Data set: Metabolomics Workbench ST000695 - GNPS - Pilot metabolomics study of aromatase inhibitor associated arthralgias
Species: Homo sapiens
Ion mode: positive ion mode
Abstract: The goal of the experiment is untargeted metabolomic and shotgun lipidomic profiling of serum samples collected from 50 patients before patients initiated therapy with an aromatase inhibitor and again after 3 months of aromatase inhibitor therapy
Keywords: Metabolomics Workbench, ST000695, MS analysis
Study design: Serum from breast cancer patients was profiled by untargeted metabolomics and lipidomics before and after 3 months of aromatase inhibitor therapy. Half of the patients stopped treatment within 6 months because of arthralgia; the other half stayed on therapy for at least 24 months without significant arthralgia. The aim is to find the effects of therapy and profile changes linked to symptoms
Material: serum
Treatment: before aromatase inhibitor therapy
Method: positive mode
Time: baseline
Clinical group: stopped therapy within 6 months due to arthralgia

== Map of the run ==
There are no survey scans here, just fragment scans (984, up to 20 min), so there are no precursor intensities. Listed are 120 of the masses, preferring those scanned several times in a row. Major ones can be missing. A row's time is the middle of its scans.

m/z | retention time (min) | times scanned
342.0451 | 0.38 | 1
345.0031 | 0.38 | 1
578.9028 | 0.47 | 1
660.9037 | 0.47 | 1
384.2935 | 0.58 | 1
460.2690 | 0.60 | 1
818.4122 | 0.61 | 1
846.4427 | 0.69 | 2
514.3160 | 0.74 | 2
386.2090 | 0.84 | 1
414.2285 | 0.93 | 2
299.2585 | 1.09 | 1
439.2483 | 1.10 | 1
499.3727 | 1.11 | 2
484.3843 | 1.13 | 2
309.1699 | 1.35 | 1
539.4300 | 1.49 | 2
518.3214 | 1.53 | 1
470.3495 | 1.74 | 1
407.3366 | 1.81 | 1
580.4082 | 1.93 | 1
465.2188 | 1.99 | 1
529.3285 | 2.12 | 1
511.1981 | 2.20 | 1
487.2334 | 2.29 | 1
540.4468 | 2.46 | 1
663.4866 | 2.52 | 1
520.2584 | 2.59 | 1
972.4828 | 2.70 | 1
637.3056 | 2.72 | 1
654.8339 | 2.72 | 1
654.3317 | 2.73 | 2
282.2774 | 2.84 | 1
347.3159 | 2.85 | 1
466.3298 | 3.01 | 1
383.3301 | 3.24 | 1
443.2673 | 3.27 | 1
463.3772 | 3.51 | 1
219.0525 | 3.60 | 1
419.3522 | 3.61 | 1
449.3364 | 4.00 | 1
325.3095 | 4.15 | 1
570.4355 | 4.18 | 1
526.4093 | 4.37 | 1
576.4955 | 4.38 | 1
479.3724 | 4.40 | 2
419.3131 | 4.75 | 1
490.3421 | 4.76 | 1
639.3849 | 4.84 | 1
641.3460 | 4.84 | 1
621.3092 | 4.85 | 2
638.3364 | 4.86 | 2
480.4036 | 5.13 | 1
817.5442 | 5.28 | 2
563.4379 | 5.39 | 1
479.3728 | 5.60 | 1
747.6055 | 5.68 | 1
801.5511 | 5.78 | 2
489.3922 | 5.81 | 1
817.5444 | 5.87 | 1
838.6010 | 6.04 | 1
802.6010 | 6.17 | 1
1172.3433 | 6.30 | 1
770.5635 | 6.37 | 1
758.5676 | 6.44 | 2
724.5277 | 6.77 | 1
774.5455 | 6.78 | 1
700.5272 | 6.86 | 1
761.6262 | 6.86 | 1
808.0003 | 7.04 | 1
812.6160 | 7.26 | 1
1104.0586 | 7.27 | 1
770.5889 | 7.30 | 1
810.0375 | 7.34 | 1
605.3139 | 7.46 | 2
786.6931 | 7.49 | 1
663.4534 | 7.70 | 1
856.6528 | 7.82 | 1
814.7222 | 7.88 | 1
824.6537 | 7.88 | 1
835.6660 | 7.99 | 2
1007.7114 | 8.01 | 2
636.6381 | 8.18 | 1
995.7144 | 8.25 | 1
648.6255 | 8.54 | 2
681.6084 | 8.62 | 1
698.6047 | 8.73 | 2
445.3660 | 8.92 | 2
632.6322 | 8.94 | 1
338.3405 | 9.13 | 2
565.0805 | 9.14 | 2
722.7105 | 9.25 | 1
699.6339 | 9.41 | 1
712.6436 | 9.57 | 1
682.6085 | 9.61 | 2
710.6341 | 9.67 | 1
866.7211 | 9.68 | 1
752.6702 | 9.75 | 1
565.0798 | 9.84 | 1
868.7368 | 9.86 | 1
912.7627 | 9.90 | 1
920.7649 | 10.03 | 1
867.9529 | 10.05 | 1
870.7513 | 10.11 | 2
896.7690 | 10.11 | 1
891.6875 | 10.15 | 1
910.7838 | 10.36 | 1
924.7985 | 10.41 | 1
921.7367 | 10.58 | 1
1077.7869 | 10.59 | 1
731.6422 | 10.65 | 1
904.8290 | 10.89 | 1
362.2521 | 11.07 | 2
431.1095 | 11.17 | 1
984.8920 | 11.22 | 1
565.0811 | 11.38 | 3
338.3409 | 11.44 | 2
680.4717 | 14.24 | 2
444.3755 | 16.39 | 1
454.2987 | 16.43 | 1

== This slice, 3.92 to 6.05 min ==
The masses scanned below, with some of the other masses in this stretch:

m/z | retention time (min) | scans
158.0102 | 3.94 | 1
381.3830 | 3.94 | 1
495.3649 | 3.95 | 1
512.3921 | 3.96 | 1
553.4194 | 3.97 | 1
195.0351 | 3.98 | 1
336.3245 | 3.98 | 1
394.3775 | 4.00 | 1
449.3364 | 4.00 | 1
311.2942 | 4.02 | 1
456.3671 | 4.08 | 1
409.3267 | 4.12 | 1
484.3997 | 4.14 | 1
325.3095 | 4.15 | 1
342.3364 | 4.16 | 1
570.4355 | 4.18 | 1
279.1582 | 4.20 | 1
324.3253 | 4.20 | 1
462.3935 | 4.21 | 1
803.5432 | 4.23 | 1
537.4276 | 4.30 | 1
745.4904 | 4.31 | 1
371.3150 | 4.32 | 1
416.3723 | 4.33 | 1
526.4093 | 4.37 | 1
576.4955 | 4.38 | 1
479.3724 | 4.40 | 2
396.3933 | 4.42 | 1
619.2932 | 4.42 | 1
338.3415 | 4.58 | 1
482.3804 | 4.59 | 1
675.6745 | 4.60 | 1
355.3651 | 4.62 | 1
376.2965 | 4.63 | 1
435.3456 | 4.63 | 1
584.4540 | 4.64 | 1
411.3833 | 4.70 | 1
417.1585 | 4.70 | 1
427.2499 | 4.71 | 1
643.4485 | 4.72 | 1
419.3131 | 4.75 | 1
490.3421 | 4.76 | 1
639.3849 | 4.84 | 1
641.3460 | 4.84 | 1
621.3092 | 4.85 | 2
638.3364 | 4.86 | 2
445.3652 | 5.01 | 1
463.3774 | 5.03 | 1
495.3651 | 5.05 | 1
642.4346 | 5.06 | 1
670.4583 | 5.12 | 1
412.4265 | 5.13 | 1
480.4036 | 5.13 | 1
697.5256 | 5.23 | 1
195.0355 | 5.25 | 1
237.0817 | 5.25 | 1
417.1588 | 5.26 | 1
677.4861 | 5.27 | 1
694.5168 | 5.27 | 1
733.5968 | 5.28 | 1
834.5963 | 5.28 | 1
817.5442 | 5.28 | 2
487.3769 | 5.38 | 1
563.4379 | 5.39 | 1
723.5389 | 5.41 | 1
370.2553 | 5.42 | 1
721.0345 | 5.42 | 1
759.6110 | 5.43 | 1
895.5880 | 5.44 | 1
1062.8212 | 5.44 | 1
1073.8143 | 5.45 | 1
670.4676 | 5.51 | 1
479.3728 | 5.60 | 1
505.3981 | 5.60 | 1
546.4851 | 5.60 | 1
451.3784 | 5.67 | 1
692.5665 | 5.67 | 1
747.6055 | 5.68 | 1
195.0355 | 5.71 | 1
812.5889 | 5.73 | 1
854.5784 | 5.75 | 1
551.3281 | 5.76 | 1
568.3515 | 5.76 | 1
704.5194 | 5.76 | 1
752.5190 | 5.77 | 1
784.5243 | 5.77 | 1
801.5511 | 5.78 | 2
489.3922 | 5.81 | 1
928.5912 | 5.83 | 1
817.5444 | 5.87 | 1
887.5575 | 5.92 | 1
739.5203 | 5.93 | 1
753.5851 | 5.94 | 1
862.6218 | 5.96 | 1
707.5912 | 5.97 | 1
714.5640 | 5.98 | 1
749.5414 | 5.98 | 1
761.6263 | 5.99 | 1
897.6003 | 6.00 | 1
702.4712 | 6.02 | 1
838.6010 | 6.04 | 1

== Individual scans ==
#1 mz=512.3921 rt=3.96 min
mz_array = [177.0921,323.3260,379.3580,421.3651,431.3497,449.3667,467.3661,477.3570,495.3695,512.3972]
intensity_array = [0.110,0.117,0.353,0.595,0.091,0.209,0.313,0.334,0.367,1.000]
Likely formula C29H50O6 ([M+NH4]+, ion C29H54NO6+).
Fragment ions:
m/z 512.3972 C29H54NO6+ (precursor)
m/z 495.3695 C29H51O6+ (NH3 lost)
m/z 477.3570 C29H49O5+ (H2O + NH3 lost)
m/z 431.3497 C28H47O3+
m/z 421.3651 C27H49O3+ (C2H5NO3 lost)
m/z 379.3580 C25H47O2+ (C4H7NO4 lost)
m/z 177.0921 C11H13O2+

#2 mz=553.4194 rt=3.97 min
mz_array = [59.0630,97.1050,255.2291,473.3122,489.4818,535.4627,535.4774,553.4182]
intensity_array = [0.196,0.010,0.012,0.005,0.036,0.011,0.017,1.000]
Ion formula probably C31H57N2O6+. This ion alone may not settle the call.

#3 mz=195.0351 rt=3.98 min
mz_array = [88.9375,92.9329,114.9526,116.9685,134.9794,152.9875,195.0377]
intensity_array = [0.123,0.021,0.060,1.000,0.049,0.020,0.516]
Reads as inorganic or metal-containing ion.

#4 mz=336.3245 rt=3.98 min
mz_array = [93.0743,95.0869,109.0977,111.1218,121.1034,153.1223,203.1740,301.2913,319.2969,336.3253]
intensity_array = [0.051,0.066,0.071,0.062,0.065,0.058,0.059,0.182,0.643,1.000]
The ion is C22H42NO+. This scan alone may not settle the call.

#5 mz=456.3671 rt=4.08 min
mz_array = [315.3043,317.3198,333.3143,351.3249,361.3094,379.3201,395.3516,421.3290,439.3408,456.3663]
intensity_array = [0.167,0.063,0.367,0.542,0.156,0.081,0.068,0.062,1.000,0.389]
Likely formula C26H46O5 ([M+NH4]+, ion C26H50NO5+). Class: Fatty Acyls.
Fragment ions:
m/z 456.3663 C26H50NO5+ (precursor)
m/z 439.3408 C26H47O5+ (NH3 lost)
m/z 421.3290 C26H45O4+ (H2O + NH3 lost)
m/z 395.3516 C25H47O3+ (CH3NO2 lost)
m/z 379.3201 C24H43O3+ (C2H7NO2 lost)
m/z 361.3094 C24H41O2+
m/z 351.3249 C23H43O2+ (C3H7NO3 lost)
m/z 333.3143 C23H41O+ (C3H9NO4 lost)
m/z 317.3198 C23H41+ (C3H9NO5 lost)
m/z 315.3043 C23H39+
Structure candidates for C26H46O5 [M+NH4]+, most likely first:
CCCCCCCCCCCCCCCCCC=C1CC(CO)(COC(C)=O)OC1=O (46%)
other (54%)

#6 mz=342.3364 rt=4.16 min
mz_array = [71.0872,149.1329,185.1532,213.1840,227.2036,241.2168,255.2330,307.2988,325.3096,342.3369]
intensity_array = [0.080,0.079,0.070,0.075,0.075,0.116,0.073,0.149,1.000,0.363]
The ion is C21H44NO2+.
Fragment ions:
m/z 342.3369 C21H44NO2+ (precursor)
m/z 325.3096 C21H41O2+ (NH3 lost)
m/z 307.2988 C21H39O+ (H2O + NH3 lost)
m/z 255.2330 C16H31O2+ (C5H13N lost)
m/z 241.2168 C15H29O2+ (C6H15N lost)
m/z 213.1840 C13H25O2+ (C8H19N lost)
m/z 185.1532 C11H21O2+ (C10H23N lost)
m/z 149.1329 C11H17+

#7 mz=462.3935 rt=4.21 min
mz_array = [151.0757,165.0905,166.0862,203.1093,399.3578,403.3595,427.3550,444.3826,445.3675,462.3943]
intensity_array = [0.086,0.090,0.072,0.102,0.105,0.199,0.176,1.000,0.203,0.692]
Mass differences fit NH3 to 445.3675, H2O to 444.3826. Tentative formulas, best first: C29H52NO3+ 0.96. If right, neutral C29H51NO3, [M+H]+. Assuming C29H52NO3+: peaks explained: 445.3675 C29H49O3+, 444.3826 C29H50NO2+, 427.3550 C29H47O2+, 403.3595 C27H47O2+, 166.0862 C9H12NO2+, 165.0905 C10H13O2+, 151.0757 C9H11O2+. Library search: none.

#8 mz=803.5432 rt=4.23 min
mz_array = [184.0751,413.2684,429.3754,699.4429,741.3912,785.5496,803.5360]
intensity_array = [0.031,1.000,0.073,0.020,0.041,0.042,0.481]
Ion formula probably C48H76NaO8+.
Fragment ions:
m/z 803.5360 C48H76NaO8+ (precursor)
m/z 429.3754 C29H49O2+

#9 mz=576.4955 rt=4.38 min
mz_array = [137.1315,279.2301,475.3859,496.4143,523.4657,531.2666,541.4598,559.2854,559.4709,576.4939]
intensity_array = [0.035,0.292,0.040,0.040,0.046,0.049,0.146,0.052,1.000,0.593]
Likely formula C36H62O4 ([M+NH4]+, ion C36H66NO4+).
Fragment ions:
m/z 576.4939 C36H66NO4+ (precursor)
m/z 559.4709 C36H63O4+ (NH3 lost)
m/z 541.4598 C36H61O3+ (H2O + NH3 lost)
m/z 496.4143 C33H54NO2+
m/z 279.2301 C18H31O2+

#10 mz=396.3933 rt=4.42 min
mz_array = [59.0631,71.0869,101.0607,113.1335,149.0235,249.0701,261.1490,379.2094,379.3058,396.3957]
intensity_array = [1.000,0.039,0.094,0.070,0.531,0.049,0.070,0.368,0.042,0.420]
Low-mass fragments fit 113.1335 C8H17+, 101.0607 C5H9O2+. No confident formula. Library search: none.

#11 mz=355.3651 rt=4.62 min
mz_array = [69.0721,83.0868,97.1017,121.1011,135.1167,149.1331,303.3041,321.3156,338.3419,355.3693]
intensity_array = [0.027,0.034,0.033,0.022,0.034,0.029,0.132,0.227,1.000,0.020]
Ion formula probably C22H47N2O+.
Fragment ions:
m/z 355.3693 C22H47N2O+ (precursor)
m/z 338.3419 C22H44NO+ (NH3 lost)

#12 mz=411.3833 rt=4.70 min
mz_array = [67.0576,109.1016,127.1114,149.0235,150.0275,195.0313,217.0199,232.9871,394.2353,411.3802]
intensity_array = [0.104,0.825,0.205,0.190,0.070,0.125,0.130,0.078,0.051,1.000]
The ion is C26H51O3+. Class: Fatty Acyls.
Fragment ions:
m/z 411.3802 C26H51O3+ (precursor)
m/z 127.1114 C8H15O+
m/z 109.1016 C8H13+

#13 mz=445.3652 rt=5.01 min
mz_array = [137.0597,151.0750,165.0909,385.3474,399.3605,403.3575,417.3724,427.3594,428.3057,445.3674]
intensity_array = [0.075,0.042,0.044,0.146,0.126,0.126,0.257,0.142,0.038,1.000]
The ion is C29H49O3+. Class: Prenol lipids.
Fragment ions:
m/z 445.3674 C29H49O3+ (precursor)
m/z 427.3594 C29H47O2+ (H2O lost)
m/z 417.3724 C28H49O2+ (CO lost)
m/z 403.3575 C27H47O2+ (C2H2O lost)
m/z 399.3605 C28H47O+ (CH2O2 lost)
m/z 385.3474 C27H45O+ (C2H4O2 lost)
m/z 165.0909 C10H13O2+
m/z 151.0750 C9H11O2+
m/z 137.0597 C8H9O2+
Structure candidates for C29H48O3 [M+H]+, most likely first:
CC(=O)Oc1cc(C)c2c(c1)CCC(C)(CCCC(C)CCCC(C)CCCC(C)C)O2 (17%)
CC(=CCC1=C(C)C(=O)C2(C)OC2(C)C1=O)CCCC(C)CCCC(C)CCCC(C)C (5%)
Cc1c(C)c2c(c(C)c1O)CC(=O)C(C)(CCCC(C)CCCC(C)CCCC(C)C)O2 (3%)
other (75%)

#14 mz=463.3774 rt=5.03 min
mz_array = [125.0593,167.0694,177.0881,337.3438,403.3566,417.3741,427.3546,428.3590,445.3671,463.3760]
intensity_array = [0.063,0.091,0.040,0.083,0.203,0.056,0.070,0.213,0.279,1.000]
The ion is C29H51O4+. This ion alone may not settle the call.
Fragment ions:
m/z 463.3760 C29H51O4+ (precursor)
m/z 445.3671 C29H49O3+ (H2O lost)
m/z 427.3546 C29H47O2+ (2 H2O lost)
m/z 417.3741 C28H49O2+ (CH2O2 lost)
m/z 403.3566 C27H47O2+ (C2H4O2 lost)
m/z 167.0694 C9H11O3+
m/z 125.0593 C7H9O2+

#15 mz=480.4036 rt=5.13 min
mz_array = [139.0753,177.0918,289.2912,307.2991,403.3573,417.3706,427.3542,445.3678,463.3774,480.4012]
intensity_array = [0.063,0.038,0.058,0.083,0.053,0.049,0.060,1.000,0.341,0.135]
Ion formula probably C29H54NO4+.
Fragment ions:
m/z 480.4012 C29H54NO4+ (precursor)
m/z 463.3774 C29H51O4+ (NH3 lost)
m/z 445.3678 C29H49O3+ (H2O + NH3 lost)
m/z 427.3542 C29H47O2+ (2 H2O + NH3 lost)
m/z 417.3706 C28H49O2+ (CH5NO2 lost)
m/z 403.3573 C27H47O2+ (C2H7NO2 lost)
m/z 307.2991 C21H39O+ (C8H15NO3 lost)
m/z 289.2912 C21H37+ (C8H17NO4 lost)
m/z 139.0753 C8H11O2+

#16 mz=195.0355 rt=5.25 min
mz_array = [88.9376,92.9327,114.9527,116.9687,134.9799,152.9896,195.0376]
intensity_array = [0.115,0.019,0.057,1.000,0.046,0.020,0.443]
Reads as inorganic or metal-containing ion.

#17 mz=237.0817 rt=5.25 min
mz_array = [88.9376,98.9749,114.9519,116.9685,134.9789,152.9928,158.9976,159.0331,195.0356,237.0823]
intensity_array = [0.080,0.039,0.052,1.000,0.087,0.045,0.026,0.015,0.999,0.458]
Reads as inorganic or metal-containing ion.

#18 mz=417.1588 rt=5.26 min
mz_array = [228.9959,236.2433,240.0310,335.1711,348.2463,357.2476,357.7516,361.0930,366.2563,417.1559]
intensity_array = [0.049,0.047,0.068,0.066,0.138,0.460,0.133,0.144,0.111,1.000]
Ion formula probably C19H31O6P2+.

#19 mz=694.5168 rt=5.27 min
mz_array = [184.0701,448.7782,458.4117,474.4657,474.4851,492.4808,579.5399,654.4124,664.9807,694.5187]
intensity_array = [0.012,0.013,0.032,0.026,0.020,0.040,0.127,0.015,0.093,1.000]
Ion formula probably C38H73NNaO8+. This scan alone may not settle the call.

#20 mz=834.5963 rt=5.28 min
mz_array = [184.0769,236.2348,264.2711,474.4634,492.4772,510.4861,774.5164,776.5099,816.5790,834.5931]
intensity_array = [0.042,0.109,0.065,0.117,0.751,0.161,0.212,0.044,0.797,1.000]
Tentatively the lipid Hex2Cer 32:1;O2 (C44H83NO13, [M+H]+).
Fragment ions:
m/z 834.5931 C44H84NO13+ (precursor)
m/z 816.5790 C44H82NO12+ (H2O lost)
m/z 776.5099 C40H74NO13+ (C4H10 lost)
m/z 774.5164 C41H74O13+•
m/z 510.4861 C32H64NO3+
m/z 492.4772 C32H62NO2+
m/z 474.4634 C32H60NO+
m/z 184.0769 C12H10NO+

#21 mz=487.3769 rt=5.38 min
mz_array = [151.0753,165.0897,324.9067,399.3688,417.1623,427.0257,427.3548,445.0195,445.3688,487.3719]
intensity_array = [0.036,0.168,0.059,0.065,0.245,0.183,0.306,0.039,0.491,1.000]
Mass differences fit C2H2O to 445.3688, C2H4O2 to 427.3548. No confident formula. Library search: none.

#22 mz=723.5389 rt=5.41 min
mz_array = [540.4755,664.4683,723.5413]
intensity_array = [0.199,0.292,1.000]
Tentatively the lipid SM 34:2;O2 (C39H77N2O6P, [M+Na]+).
Fragment ions:
m/z 723.5413 C39H77N2NaO6P+ (precursor)
m/z 664.4683 C36H68NNaO6P+ (C3H9N lost)

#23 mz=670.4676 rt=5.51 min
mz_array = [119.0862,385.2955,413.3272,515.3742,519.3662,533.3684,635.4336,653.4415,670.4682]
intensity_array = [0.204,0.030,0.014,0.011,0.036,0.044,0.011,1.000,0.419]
Likely formula C40H60O7 ([M+NH4]+, ion C40H64NO7+).
Fragment ions:
m/z 670.4682 C40H64NO7+ (precursor)
m/z 653.4415 C40H61O7+ (NH3 lost)
m/z 119.0862 C9H11+

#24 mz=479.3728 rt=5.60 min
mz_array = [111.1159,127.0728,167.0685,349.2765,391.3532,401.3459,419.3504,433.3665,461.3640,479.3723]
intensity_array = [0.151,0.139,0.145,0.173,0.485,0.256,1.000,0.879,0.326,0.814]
Ion formula probably C29H51O5+.
Fragment ions:
m/z 479.3723 C29H51O5+ (precursor)
m/z 461.3640 C29H49O4+ (H2O lost)
m/z 433.3665 C28H49O3+ (CH2O2 lost)
m/z 419.3504 C27H47O3+ (C2H4O2 lost)
m/z 111.1159 C8H15+

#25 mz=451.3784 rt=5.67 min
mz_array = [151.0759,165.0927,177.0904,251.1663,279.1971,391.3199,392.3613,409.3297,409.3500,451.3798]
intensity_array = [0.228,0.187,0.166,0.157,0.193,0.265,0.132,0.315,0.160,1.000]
Ion formula probably C28H51O4+.

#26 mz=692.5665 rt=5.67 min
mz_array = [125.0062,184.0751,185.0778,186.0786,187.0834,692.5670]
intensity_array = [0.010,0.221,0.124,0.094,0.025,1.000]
Tentative formulas, best first: C37H79N3O6P+ 0.15. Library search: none.

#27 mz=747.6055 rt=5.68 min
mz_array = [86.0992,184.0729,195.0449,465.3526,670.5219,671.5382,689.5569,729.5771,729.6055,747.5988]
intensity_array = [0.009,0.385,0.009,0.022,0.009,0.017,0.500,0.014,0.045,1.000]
Likely the lipid SM 36:1;O3 (C41H83N2O7P, [M+H]+). This scan alone may not settle the call.
Fragment ions:
m/z 747.5988 C41H84N2O7P+ (precursor)
m/z 689.5569 C38H78N2O6P+ (C3H6O lost)
m/z 184.0729 C5H15NO4P+

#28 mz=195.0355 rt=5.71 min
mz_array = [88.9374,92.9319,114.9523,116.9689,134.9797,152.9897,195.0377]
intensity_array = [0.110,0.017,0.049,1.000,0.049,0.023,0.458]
Reads as inorganic or metal-containing ion.

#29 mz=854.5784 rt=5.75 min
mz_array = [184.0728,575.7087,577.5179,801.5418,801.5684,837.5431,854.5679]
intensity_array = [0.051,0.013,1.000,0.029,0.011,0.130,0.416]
Tentatively the lipid PI 34:1 (C43H81O13P, [M+NH4]+).
Fragment ions:
m/z 854.5679 C43H85NO13P+ (precursor)
m/z 837.5431 C43H82O13P+ (NH3 lost)
m/z 577.5179 C37H69O4+
m/z 184.0728 C5H15NO4P+

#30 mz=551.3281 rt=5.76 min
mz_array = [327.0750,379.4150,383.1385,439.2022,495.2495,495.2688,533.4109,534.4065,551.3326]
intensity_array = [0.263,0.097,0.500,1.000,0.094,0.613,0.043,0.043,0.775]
[M+H]+ of C34H47O4P; best candidate, uncertain: bis(2,4-ditert-butylphenyl) phenyl phosphate, CC(C)(C)c1ccc(OP(=O)(Oc2ccccc2)Oc2ccc(C(C)(C)C)cc2C(C)(C)C)c(C(C)(C)C)c1. Class: Organic phosphoric acids and derivatives.
Fragment ions:
m/z 551.3326 C34H48O4P+ (precursor)
m/z 495.2688 C30H40O4P+ (C4H8 lost)
m/z 439.2022 C26H32O4P+ (C8H16 lost)
m/z 383.1385 C22H24O4P+ (C12H24 lost)
Structure candidates for C34H47O4P [M+H]+, most likely first:
bis(2,4-ditert-butylphenyl) phenyl phosphate, CC(C)(C)c1ccc(OP(=O)(Oc2ccccc2)Oc2ccc(C(C)(C)C)cc2C(C)(C)C)c(C(C)(C)C)c1 (55%)
other (45%)

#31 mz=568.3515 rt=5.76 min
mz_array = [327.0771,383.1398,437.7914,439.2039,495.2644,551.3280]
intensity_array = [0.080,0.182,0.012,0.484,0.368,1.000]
Appears at about the same time as scan 30, and together they fit one molecule, C34H47O4P, as [M+H]+ there and [M+NH4]+ here. The ion is then C34H51NO4P+.
Fragment ions:
m/z 551.3280 C34H48O4P+ (NH3 lost)
m/z 495.2644 C30H40O4P+ (C4H11N lost)
m/z 439.2039 C26H32O4P+ (C8H19N lost)
m/z 383.1398 C22H24O4P+ (C12H27N lost)
m/z 327.0771 C18H16O4P+
Structure candidates for C34H47O4P [M+NH4]+, most likely first:
bis(2,4-ditert-butylphenyl) phenyl phosphate, CC(C)(C)c1ccc(OP(=O)(Oc2ccccc2)Oc2ccc(C(C)(C)C)cc2C(C)(C)C)c(C(C)(C)C)c1 (22%)
CC(C)(C)c1ccc(OP(=O)(Oc2ccc(C(C)(C)C)cc2)Oc2ccc(C(C)(C)C)cc2C(C)(C)C)cc1 (in silico) (12%)
other (66%)

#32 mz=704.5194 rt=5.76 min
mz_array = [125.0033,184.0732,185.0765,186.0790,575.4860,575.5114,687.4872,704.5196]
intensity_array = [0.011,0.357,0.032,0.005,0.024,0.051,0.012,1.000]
Fragments are those of a phosphatidylcholine. Mass fits PC 30:1, C38H74NO8P, as [M+H]+. Sum composition; the individual chains are not resolved.
Fragment ions:
m/z 704.5196 C38H75NO8P+ (precursor)
m/z 184.0732 C5H15NO4P+

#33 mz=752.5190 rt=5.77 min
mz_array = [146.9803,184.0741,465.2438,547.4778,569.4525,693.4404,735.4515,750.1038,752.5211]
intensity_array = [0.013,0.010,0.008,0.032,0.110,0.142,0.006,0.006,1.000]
The ion is C40H76NNaO8P+.

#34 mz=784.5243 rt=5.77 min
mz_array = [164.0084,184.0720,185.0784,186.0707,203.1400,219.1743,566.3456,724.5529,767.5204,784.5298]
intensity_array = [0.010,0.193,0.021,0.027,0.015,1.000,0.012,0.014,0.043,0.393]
[M+H]+ of C48H69N3O6; best candidate, uncertain: Irganox 3114, CC(C)(C)c1cc(Cn2c(=O)n(Cc3cc(C(C)(C)C)c(O)c(C(C)(C)C)c3)c(=O)n(Cc3cc(C(C)(C)C)c(O)c(C(C)(C)C)c3)c2=O)cc(C(C)(C)C)c1O. Class: Benzene and substituted derivatives.
Fragment ions:
m/z 784.5298 C48H70N3O6+ (precursor)
m/z 219.1743 C15H23O+
m/z 184.0720 C7H10N3O3+
Structure candidates for C48H69N3O6 [M+H]+, most likely first:
Irganox 3114, CC(C)(C)c1cc(Cn2c(=O)n(Cc3cc(C(C)(C)C)c(O)c(C(C)(C)C)c3)c(=O)n(Cc3cc(C(C)(C)C)c(O)c(C(C)(C)C)c3)c2=O)cc(C(C)(C)C)c1O (60%)
CC(C)(C)c1cc(Cn2c(=O)n(Cc3cc(C(C)(C)C)c(O)c(C(C)(C)C)c3)c(=O)n(Cc3ccc(C(C)(C)C)c(O)c3C(C)(C)C)c2=O)cc(C(C)(C)C)c1O (3%)
other (37%)

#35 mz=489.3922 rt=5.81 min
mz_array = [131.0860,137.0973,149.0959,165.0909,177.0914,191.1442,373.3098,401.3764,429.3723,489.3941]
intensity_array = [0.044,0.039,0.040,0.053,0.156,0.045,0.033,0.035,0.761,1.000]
The ion is C31H53O4+.
Fragment ions:
m/z 489.3941 C31H53O4+ (precursor)
m/z 429.3723 C29H49O2+ (C2H4O2 lost)
m/z 401.3764 C28H49O+ (C3H4O3 lost)
m/z 373.3098 C25H41O2+ (C6H12O2 lost)
m/z 191.1442 C13H19O+
m/z 177.0914 C11H13O2+
m/z 165.0909 C10H13O2+
m/z 149.0959 C10H13O+
m/z 137.0973 C9H13O+
m/z 131.0860 C10H11+

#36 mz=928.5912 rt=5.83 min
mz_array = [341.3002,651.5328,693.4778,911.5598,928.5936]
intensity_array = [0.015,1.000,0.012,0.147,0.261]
Tentatively the lipid PI 40:6 (C49H83O13P, [M+NH4]+).
Fragment ions:
m/z 928.5936 C49H87NO13P+ (precursor)
m/z 911.5598 C49H84O13P+ (NH3 lost)

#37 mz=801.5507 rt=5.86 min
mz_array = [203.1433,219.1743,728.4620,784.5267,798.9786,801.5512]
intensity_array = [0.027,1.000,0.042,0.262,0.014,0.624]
Appears at about the same time as scan 34, and together they fit one molecule, C48H69N3O6, as [M+H]+ there and [M+NH4]+ here. [M+NH4]+ of C48H69N3O6; best candidate, uncertain: Irganox 3114, CC(C)(C)c1cc(Cn2c(=O)n(Cc3cc(C(C)(C)C)c(O)c(C(C)(C)C)c3)c(=O)n(Cc3cc(C(C)(C)C)c(O)c(C(C)(C)C)c3)c2=O)cc(C(C)(C)C)c1O. Class: Benzene and substituted derivatives.
Fragment ions:
m/z 801.5512 C48H73N4O6+ (precursor)
m/z 784.5267 C48H70N3O6+ (NH3 lost)
m/z 728.4620 C44H62N3O6+ (C4H11N lost)
m/z 219.1743 C15H23O+
Structure candidates for C48H69N3O6 [M+NH4]+, most likely first:
Irganox 3114, CC(C)(C)c1cc(Cn2c(=O)n(Cc3cc(C(C)(C)C)c(O)c(C(C)(C)C)c3)c(=O)n(Cc3cc(C(C)(C)C)c(O)c(C(C)(C)C)c3)c2=O)cc(C(C)(C)C)c1O (65%)
other (35%)

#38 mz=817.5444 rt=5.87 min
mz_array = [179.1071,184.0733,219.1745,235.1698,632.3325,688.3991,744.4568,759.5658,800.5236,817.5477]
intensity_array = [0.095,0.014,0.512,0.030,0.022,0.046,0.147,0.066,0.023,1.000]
The ion is C48H73N4O7+. Class: Benzene and substituted derivatives.
Fragment ions:
m/z 817.5477 C48H73N4O7+ (precursor)
m/z 800.5236 C48H70N3O7+ (NH3 lost)
m/z 744.4568 C44H62N3O7+ (C4H11N lost)
m/z 688.3991 C40H54N3O7+ (C8H19N lost)
m/z 632.3325 C36H46N3O7+ (C12H27N lost)
m/z 235.1698 C15H23O2+
m/z 219.1745 C15H23O+
m/z 179.1071 C11H15O2+
Structure candidates for C48H69N3O7 [M+NH4]+, most likely first:
CC(C)(C)c1cc(Cn2c(=O)n(Cc3cc(C(C)(C)C)c(O)c(C(C)(C)C)c3)c(=O)n(Cc3cc(C(C)(C)C)c(O)c(C(C)(C)CO)c3)c2=O)cc(C(C)(C)C)c1O (in silico) (8%)
CC(C)(C)c1cc(Cn2c(=O)n(Cc3cc(C(C)(C)C)c(O)c(C(C)(C)C)c3)c(=O)n(Cc3cc(C(C)(C)C)c(O)c(C(C)(C)C)c3O)c2=O)cc(C(C)(C)C)c1O (in silico) (6%)
other (86%)

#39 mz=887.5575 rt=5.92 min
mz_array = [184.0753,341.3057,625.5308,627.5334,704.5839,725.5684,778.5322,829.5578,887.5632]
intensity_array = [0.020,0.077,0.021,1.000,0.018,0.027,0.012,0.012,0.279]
Tentatively the lipid PI 38:4 (C47H83O13P, [M+H]+).
Fragment ions:
m/z 887.5632 C47H84O13P+ (precursor)
m/z 627.5334 C41H71O4+
m/z 341.3057 C21H41O3+

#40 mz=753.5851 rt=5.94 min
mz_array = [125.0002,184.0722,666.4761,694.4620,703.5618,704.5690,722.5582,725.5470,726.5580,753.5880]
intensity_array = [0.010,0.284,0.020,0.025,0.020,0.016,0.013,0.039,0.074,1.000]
Likely formula C43H81N2O6P ([M+H]+, ion C43H82N2O6P+). This scan alone may not settle the call.
Fragment ions:
m/z 753.5880 C43H82N2O6P+ (precursor)
m/z 184.0722 C5H15NO4P+

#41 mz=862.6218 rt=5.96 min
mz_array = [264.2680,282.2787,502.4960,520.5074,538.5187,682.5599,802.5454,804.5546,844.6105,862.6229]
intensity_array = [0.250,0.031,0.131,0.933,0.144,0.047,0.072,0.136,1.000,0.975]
Tentatively the lipid Hex2Cer 34:1;O2 (C46H87NO13, [M+H]+).
Fragment ions:
m/z 862.6229 C46H88NO13+ (precursor)
m/z 844.6105 C46H86NO12+ (H2O lost)
m/z 804.5546 C43H80O13+•
m/z 682.5599 C40H76NO7+ (C6H12O6 lost)
m/z 538.5187 C34H68NO3+
m/z 520.5074 C34H66NO2+
m/z 502.4960 C34H64NO+
m/z 264.2680 C18H34N+

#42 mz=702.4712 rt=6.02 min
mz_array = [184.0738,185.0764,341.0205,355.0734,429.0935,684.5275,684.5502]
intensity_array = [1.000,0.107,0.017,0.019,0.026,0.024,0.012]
Likely formula C37H70NO10P ([M+H-H2O]+, ion C37H69NO9P+). Class: Glycerophospholipids.
Fragment ions:
m/z 184.0738 C5H15NO4P+

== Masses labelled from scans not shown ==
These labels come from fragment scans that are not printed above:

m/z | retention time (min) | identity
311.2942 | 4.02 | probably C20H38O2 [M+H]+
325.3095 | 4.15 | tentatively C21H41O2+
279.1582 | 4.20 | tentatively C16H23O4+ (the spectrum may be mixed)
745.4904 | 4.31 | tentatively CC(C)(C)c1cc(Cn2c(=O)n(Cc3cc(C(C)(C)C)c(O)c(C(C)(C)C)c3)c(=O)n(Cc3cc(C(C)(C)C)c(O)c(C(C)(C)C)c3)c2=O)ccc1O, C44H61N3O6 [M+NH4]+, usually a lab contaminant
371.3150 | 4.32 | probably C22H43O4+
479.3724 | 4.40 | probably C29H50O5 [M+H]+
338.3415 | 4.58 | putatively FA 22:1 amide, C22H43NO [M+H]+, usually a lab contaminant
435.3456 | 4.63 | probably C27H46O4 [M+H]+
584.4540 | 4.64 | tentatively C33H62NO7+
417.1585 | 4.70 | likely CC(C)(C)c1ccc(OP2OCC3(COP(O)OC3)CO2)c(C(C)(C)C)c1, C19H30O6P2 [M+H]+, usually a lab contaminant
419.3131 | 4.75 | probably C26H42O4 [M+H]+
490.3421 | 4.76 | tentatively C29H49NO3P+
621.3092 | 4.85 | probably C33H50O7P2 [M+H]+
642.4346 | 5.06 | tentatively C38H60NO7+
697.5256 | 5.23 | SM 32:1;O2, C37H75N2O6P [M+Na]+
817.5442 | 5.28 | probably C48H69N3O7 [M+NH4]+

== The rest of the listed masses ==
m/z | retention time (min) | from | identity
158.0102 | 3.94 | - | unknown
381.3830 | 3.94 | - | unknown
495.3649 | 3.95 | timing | probably [M+H]+ of the molecule that gives 512.3921 (C29H50O6)
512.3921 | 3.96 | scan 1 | probably C29H50O6 [M+NH4]+
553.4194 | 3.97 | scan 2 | tentatively C31H57N2O6+
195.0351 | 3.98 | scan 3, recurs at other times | probably an inorganic or metal-containing ion (perhaps background, or a peak's tail)
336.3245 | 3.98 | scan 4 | probably C22H42NO+
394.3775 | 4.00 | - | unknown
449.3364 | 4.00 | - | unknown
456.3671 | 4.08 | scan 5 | probably C26H46O5 [M+NH4]+
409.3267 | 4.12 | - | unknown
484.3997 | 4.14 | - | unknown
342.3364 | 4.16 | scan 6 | C21H44NO2+
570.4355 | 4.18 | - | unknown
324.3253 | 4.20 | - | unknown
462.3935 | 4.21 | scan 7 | unknown
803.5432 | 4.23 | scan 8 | tentatively C48H76NaO8+
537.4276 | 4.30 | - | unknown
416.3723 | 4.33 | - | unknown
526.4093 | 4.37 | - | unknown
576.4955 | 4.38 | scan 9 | probably C36H62O4 [M+NH4]+
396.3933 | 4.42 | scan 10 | unknown
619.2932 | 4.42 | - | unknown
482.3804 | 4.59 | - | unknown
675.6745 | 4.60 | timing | probably [2M+H]+ of the molecule that gives 338.3415 (putatively FA 22:1 amide), usually a lab contaminant
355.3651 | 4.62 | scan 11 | tentatively C22H47N2O+
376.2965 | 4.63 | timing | probably [M+K]+ of the molecule that gives 338.3415 (putatively FA 22:1 amide), usually a lab contaminant
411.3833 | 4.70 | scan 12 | C26H51O3+
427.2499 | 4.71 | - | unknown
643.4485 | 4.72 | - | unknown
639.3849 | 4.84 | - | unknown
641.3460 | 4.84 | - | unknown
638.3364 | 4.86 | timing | probably [M+NH4]+ of the molecule that gives 621.3092 (C33H50O7P2)
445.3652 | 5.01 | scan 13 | C29H49O3+
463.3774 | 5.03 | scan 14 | probably C29H51O4+
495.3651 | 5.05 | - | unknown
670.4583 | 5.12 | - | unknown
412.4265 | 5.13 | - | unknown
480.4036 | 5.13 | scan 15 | tentatively C29H54NO4+
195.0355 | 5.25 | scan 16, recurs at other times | probably an inorganic or metal-containing ion (perhaps background, or a peak's tail)
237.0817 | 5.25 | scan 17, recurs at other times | probably an inorganic or metal-containing ion (perhaps background, or a peak's tail)
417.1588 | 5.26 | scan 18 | tentatively C19H31O6P2+
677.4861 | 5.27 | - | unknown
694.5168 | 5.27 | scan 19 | tentatively C38H73NNaO8+
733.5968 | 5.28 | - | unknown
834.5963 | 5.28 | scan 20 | tentatively Hex2Cer 32:1;O2, C44H83NO13 [M+H]+
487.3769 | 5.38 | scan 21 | unknown
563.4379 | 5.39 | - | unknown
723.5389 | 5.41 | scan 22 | tentatively SM 34:2;O2, C39H77N2O6P [M+Na]+
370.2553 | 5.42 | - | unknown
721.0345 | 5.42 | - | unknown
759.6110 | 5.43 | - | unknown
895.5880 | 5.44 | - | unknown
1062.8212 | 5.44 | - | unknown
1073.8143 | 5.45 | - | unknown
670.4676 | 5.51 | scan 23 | probably C40H60O7 [M+NH4]+
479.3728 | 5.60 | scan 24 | tentatively C29H51O5+
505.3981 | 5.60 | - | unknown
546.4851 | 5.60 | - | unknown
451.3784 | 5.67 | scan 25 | tentatively C28H51O4+
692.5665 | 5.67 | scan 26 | unknown
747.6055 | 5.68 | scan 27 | likely SM 36:1;O3, C41H83N2O7P [M+H]+
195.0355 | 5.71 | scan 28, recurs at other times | probably an inorganic or metal-containing ion (perhaps background, or a peak's tail)
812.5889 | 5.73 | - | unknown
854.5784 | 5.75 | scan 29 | tentatively PI 34:1, C43H81O13P [M+NH4]+
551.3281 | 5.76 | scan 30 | tentatively bis(2,4-ditert-butylphenyl) phenyl phosphate, C34H47O4P [M+H]+, usually a lab contaminant
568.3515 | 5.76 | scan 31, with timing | probably [M+NH4]+ of the molecule that gives 551.3281 (tentatively bis(2,4-ditert-butylphenyl) phenyl phosphate), usually a lab contaminant
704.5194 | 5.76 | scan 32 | PC 30:1, C38H74NO8P [M+H]+
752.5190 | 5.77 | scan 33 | probably C40H76NNaO8P+
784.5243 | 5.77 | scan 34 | tentatively Irganox 3114, C48H69N3O6 [M+H]+, usually a lab contaminant
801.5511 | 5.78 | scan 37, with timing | probably [M+NH4]+ of the molecule that gives 784.5243 (tentatively Irganox 3114), usually a lab contaminant
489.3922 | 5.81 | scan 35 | C31H53O4+
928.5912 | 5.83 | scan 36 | tentatively PI 40:6, C49H83O13P [M+NH4]+
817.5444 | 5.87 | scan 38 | C48H73N4O7+
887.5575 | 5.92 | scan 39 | tentatively PI 38:4, C47H83O13P [M+H]+
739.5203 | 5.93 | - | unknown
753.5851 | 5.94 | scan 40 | probably C43H81N2O6P [M+H]+
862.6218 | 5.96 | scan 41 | tentatively Hex2Cer 34:1;O2, C46H87NO13 [M+H]+
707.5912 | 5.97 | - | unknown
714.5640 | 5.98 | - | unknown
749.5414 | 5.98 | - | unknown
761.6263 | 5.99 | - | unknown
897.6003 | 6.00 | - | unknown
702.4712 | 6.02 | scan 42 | probably C37H70NO10P [M+H-H2O]+
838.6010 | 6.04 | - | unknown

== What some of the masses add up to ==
- At 3.96 min, 2 masses probably come from one molecule, C29H50O6: 512.3921 [M+NH4]+ and 495.3649 [M+H]+.
- At 4.58 min, 3 masses probably come from one molecule, putatively FA 22:1 amide (C22H43NO), usually a lab contaminant: 338.3415 [M+H]+, 376.2965 [M+K]+ and 675.6745 [2M+H]+.
- At 4.85 min, 2 masses probably come from one molecule, C33H50O7P2: 621.3092 [M+H]+ and 638.3364 [M+NH4]+.
- At 5.76 min, 2 masses probably come from one molecule, tentatively bis(2,4-ditert-butylphenyl) phenyl phosphate (C34H47O4P), usually a lab contaminant: 551.3281 [M+H]+ and 568.3515 [M+NH4]+.
- At 5.77 min, 2 masses probably come from one molecule, tentatively Irganox 3114 (C48H69N3O6), usually a lab contaminant: 784.5243 [M+H]+ and 801.5511 [M+NH4]+.